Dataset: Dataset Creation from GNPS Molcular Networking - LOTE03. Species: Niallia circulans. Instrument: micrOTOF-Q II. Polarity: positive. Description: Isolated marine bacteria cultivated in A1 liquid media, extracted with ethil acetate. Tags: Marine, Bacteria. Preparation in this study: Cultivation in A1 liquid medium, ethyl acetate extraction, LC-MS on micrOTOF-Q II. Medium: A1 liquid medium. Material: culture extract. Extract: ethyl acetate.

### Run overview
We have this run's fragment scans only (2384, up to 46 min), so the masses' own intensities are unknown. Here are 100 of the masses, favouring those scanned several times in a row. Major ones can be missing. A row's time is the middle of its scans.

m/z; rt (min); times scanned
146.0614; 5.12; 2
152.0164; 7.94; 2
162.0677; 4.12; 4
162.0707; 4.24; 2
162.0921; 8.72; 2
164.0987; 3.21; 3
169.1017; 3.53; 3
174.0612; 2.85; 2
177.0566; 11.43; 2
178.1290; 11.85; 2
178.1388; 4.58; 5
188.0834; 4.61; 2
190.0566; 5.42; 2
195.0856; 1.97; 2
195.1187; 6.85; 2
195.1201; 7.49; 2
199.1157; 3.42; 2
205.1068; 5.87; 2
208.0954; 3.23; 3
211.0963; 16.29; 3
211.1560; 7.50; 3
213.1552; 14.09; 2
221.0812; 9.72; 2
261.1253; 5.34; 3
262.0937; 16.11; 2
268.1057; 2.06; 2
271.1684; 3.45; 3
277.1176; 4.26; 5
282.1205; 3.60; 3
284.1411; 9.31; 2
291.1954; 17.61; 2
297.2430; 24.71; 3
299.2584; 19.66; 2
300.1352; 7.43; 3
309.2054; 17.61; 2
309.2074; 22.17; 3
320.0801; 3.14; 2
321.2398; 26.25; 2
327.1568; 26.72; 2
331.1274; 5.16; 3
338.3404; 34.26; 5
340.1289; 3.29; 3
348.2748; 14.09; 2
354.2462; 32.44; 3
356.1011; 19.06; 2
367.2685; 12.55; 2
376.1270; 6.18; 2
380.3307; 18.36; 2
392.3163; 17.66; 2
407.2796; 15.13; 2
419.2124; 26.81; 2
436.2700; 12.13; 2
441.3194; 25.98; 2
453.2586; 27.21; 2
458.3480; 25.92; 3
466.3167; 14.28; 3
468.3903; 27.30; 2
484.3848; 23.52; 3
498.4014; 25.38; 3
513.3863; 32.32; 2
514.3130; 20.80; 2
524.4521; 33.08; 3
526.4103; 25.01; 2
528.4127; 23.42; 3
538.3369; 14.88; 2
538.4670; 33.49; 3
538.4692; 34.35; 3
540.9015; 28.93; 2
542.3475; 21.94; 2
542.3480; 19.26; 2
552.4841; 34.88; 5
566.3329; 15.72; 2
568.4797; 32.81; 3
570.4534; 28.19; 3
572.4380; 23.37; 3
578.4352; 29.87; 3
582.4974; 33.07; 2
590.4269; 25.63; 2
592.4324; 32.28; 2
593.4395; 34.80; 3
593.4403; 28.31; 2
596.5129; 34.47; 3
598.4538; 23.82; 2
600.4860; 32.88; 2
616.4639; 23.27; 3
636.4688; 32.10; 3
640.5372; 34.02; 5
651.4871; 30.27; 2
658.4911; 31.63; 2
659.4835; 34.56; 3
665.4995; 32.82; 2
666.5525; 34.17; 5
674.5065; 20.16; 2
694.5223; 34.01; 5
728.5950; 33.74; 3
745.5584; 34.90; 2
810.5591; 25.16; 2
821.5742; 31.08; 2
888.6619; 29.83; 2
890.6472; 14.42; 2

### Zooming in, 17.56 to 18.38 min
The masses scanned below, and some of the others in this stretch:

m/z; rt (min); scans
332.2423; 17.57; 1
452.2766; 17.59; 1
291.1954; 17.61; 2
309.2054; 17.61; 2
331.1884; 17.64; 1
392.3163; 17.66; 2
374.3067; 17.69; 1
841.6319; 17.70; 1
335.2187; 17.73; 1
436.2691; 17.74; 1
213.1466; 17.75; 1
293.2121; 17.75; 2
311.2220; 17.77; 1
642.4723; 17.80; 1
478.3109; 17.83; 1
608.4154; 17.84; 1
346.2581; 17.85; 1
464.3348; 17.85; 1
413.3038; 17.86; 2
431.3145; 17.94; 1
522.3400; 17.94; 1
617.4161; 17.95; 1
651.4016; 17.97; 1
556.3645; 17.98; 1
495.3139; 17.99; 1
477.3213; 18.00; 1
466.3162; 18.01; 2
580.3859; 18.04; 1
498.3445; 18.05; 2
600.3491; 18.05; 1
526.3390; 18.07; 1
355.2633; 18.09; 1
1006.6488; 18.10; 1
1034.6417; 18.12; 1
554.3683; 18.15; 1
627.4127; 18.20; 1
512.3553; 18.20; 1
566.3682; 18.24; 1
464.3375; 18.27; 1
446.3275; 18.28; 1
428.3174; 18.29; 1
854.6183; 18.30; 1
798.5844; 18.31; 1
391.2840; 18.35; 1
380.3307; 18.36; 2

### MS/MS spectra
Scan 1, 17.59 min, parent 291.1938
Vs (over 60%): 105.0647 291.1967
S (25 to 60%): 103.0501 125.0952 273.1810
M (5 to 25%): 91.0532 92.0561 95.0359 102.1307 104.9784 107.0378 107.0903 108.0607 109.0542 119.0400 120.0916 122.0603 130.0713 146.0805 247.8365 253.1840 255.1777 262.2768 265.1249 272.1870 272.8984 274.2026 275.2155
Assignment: Ion formula probably C18H27O3+. A better scan would help confirm this. Much of the strong signal is not assigned to this ion.

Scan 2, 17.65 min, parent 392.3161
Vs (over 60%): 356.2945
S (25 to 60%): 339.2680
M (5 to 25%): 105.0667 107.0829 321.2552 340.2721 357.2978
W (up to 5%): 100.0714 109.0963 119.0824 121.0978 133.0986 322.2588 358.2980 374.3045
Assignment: Ion formula probably C24H42NO3+. Another ion of the same compound would help confirm this.
Annotated peaks:
- 356.2945 C24H38NO+ loss of 2 H2O
- 339.2680 C24H35O+ loss of 2 H2O + NH3

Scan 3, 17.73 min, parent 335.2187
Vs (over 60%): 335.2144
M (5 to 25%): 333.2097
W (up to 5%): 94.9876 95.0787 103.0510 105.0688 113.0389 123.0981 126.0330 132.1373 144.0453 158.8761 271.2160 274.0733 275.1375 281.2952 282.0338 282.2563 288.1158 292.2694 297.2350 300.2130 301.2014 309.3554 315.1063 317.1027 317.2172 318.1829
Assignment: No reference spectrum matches. No formula scored well. Low-mass fragments fit 132.1373 C7H18NO+, 113.0389 C9H5+.

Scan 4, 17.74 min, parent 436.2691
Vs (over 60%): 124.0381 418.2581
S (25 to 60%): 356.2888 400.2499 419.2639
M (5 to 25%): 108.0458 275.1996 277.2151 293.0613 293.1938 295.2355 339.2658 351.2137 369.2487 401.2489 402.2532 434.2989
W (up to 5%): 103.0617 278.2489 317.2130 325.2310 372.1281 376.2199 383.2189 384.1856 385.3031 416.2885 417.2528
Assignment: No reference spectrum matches. No formula scored well. Precursor loses H2O to 418.2581, 2 H2O to 400.2499.

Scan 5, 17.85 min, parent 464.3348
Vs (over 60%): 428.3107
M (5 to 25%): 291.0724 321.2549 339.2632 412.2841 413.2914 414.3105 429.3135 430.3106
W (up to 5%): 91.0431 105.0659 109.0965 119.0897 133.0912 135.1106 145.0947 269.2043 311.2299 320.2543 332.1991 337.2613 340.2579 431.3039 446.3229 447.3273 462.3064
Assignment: Ion formula probably C27H46NO5+.

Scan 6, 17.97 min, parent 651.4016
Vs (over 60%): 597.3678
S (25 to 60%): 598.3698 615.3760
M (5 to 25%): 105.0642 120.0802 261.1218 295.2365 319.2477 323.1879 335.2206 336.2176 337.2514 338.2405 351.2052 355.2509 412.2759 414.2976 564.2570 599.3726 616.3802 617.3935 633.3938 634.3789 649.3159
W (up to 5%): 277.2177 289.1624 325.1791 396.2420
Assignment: Ion formula probably C38H55N2O7+.
Annotated peaks:
- 634.3789 C38H52NO7+ loss of NH3
- 633.3938 C38H53N2O6+ loss of H2O
- 615.3760 C38H51N2O5+ loss of 2 H2O
- 597.3678 C38H49N2O4+ loss of 3 H2O
- 336.2176 C19H30NO4+
- 335.2206 C20H31O4+
- 319.2477 C17H35O5+
- 295.2365 C17H31N2O2+
- 120.0802 C8H10N+

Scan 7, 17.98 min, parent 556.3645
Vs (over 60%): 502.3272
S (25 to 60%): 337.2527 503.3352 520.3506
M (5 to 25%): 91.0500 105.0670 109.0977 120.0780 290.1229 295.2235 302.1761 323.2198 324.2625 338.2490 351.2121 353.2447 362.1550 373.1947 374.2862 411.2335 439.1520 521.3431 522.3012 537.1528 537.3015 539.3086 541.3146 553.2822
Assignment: Ion formula probably C33H50NO6+. Class: Steroids and steroid derivatives.
Annotated peaks:
- 503.3352 C30H47O6+ loss of C3H3N
- 502.3272 C30H46O6+•
- 374.2862 C27H36N+
- 338.2490 C23H32NO+
- 337.2527 C24H33O+
- 323.2198 C19H31O4+
- 302.1761 C18H24NO3+
Structure candidates for C33H49NO6 [M+H]+, most likely first:
- 0.10 Phe-CA, CC(CCC(=O)NC(Cc1ccccc1)C(=O)O)C1CCC2C3C(O)CC4CC(O)CCC4(C)C3CC(O)C12C
- 0.08 CCOC(=O)c1ccc(NC(=O)CCC(C)C2CCC3C4C(O)CC5CC(O)CCC5(C)C4CC(O)C23C)cc1
- 0.06 CCOC(=O)c1cccc(NC(=O)CCC(C)C2CCC3C4C(O)CC5CC(O)CCC5(C)C4CC(O)C23C)c1
- 0.04 COC(=O)C(NC(=O)CCC(C)C1CCC2C3C(O)CC4CC(O)CCC4(C)C3CC(O)C12C)c1ccccc1
- 0.72 none of these

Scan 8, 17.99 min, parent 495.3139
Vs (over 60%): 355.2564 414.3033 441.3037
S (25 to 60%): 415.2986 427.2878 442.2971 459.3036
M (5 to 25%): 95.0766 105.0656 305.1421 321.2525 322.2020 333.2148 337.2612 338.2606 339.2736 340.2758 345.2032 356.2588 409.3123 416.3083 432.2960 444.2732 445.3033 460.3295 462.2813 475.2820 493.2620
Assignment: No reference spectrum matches. No formula scored well. Low-mass fragments fit 105.0656 C3H9N2O2+.

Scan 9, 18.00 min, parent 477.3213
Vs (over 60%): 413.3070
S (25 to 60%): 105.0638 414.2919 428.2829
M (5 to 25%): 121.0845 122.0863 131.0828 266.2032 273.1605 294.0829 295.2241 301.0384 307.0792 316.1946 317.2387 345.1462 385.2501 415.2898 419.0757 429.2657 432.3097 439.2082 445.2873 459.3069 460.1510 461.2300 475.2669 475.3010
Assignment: Ion formula probably C28H45O6+. Much of the strong signal is not assigned to this ion.

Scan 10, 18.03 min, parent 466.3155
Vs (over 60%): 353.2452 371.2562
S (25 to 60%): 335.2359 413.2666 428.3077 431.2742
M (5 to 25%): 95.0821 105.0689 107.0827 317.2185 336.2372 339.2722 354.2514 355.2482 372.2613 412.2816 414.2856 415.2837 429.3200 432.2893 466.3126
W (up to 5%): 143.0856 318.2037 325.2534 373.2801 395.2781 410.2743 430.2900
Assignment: Composition C26H44NO6+; not identified further. A better scan would help confirm this.

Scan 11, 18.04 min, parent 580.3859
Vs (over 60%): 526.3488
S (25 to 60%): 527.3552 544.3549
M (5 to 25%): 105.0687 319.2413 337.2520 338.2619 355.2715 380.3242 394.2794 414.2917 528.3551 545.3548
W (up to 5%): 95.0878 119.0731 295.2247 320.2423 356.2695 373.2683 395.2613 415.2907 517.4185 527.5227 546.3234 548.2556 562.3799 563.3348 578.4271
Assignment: Ion formula probably C32H54NO8+.
Annotated peaks:
- 526.3488 C29H50O8+•
- 414.2917 C30H38O+•
- 394.2794 C19H40NO7+

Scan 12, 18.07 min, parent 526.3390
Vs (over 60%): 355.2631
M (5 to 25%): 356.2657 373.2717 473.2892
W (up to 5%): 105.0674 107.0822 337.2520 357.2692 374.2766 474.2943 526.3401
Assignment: Composition C28H48NO8+; not identified further. Much of the strong signal is not assigned to this ion.

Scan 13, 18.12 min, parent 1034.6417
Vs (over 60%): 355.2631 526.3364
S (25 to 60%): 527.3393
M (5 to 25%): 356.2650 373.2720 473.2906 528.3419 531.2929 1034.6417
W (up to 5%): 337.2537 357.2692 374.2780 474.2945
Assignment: Ion formula probably C56H92NO16+. Much of the strong signal is not assigned to this ion.

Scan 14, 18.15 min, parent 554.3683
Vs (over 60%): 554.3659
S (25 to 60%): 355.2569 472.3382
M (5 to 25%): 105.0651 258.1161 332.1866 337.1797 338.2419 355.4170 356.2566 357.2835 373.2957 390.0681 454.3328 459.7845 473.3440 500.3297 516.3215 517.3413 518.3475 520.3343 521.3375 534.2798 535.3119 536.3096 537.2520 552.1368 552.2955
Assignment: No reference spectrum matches. No formula scored well. Precursor loses 2 H2O to 518.3475. Low-mass fragments fit 105.0651 C3H9N2O2+.

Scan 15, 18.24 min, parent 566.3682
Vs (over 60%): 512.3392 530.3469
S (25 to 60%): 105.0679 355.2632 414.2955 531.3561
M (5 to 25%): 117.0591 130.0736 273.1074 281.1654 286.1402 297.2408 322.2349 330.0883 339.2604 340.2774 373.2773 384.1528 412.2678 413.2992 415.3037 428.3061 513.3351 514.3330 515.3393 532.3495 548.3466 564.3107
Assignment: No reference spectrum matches. No formula scored well. Precursor loses 2 H2O to 530.3469, 3 H2O to 512.3392.

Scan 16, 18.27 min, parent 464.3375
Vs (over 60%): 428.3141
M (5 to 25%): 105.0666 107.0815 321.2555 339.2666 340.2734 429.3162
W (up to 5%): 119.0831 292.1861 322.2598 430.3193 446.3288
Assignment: [M+H]+ of C27H45NO5; probably CC(CCC(=O)NCCC(=O)O)C1CCC2C3CCC4CC(O)CCC4(C)C3CC(O)C12C or a near isomer. Class: Steroids and steroid derivatives.
Annotated peaks:
- 428.3141 C27H42NO3+ loss of 2 H2O
- 339.2666 C24H35O+

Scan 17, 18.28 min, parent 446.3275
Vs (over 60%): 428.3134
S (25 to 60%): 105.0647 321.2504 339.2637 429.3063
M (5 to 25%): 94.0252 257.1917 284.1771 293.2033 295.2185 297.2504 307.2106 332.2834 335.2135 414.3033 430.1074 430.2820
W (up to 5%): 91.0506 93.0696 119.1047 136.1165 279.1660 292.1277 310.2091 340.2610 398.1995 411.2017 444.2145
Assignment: Elutes with scan 16, and together they fit one molecule, C27H45NO5, as [M+H]+ there and [M+H-H2O]+ here. So this ion is probably C27H44NO4+.

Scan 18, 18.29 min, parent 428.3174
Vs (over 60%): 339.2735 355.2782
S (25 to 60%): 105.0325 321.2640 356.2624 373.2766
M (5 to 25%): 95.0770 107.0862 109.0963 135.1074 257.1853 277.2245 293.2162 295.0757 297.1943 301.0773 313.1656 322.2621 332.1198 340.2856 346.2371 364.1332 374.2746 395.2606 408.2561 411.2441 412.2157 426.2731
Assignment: Ion formula probably C27H42NO3+. Another ion of the same compound would help confirm this. Much of the strong signal is not assigned to this ion.

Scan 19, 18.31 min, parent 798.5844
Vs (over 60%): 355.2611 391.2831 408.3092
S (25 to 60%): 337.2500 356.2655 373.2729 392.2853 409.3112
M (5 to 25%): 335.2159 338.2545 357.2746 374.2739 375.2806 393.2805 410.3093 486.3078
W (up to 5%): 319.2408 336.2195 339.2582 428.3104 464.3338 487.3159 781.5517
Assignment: Ion formula probably C48H80NO8+. Another ion of the same compound would help confirm this.
Annotated peaks:
- 486.3078 C25H44NO8+
- 410.3093 C20H44NO7+
- 409.3112 C28H41O2+
- 393.2805 C27H37O2+
- 391.2831 C24H39O4+
- 373.2729 C24H37O3+
- 355.2611 C24H35O2+
- 319.2408 C24H31+

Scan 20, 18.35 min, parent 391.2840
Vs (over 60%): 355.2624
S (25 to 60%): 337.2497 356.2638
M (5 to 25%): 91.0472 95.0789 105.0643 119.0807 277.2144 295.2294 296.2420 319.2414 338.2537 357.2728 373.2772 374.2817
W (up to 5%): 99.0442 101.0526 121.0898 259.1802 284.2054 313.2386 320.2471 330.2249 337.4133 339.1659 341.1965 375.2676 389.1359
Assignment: Ion formula probably C24H39O4+. Another ion of the same compound would help confirm this.

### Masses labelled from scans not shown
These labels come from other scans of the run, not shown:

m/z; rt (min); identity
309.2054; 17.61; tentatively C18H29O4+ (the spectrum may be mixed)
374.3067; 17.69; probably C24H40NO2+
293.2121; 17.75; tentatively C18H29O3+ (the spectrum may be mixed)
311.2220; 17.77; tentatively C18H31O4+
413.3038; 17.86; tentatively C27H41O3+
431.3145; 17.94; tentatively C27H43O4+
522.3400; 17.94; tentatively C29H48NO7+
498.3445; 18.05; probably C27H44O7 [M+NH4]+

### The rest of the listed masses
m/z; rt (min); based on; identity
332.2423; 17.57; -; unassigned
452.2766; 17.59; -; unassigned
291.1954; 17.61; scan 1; tentatively C18H27O3+ (the spectrum may be mixed)
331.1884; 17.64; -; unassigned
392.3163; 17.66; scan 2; tentatively C24H42NO3+
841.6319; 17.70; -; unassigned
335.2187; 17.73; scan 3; unassigned
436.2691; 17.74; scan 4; unassigned
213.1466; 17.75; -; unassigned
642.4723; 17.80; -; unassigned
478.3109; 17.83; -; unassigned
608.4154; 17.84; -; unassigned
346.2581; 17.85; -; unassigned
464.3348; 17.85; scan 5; tentatively C27H46NO5+
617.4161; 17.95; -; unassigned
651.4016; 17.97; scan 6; tentatively C38H55N2O7+
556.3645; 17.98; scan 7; tentatively C33H50NO6+
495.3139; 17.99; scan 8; unassigned
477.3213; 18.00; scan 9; tentatively C28H45O6+ (the spectrum may be mixed)
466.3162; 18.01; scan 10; probably C26H44NO6+
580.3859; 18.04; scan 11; tentatively C32H54NO8+
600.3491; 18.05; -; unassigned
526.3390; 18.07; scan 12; probably C28H48NO8+ (the spectrum may be mixed)
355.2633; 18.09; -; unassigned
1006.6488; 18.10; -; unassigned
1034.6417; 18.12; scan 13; tentatively C56H92NO16+ (the spectrum may be mixed)
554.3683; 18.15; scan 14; unassigned
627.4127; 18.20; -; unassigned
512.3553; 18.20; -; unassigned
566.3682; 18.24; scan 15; unassigned
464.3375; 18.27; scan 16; likely CC(CCC(=O)NCCC(=O)O)C1CCC2C3CCC4CC(O)CCC4(C)C3CC(O)C12C or an isomer, C27H45NO5 [M+H]+
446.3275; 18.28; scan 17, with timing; probably [M+H-H2O]+ of the molecule that gives 464.3375 (C27H45NO5)
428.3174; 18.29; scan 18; tentatively C27H42NO3+ (the spectrum may be mixed)
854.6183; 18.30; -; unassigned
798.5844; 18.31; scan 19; tentatively C48H80NO8+
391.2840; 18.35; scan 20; tentatively C24H39O4+
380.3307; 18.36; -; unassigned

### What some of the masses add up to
- At 18.27 min, 2 masses probably come from one molecule, likely CC(CCC(=O)NCCC(=O)O)C1CCC2C3CCC4CC(O)CCC4(C)C3CC(O)C12C or an isomer (C27H45NO5): 464.3375 [M+H]+ and 446.3275 [M+H-H2O]+.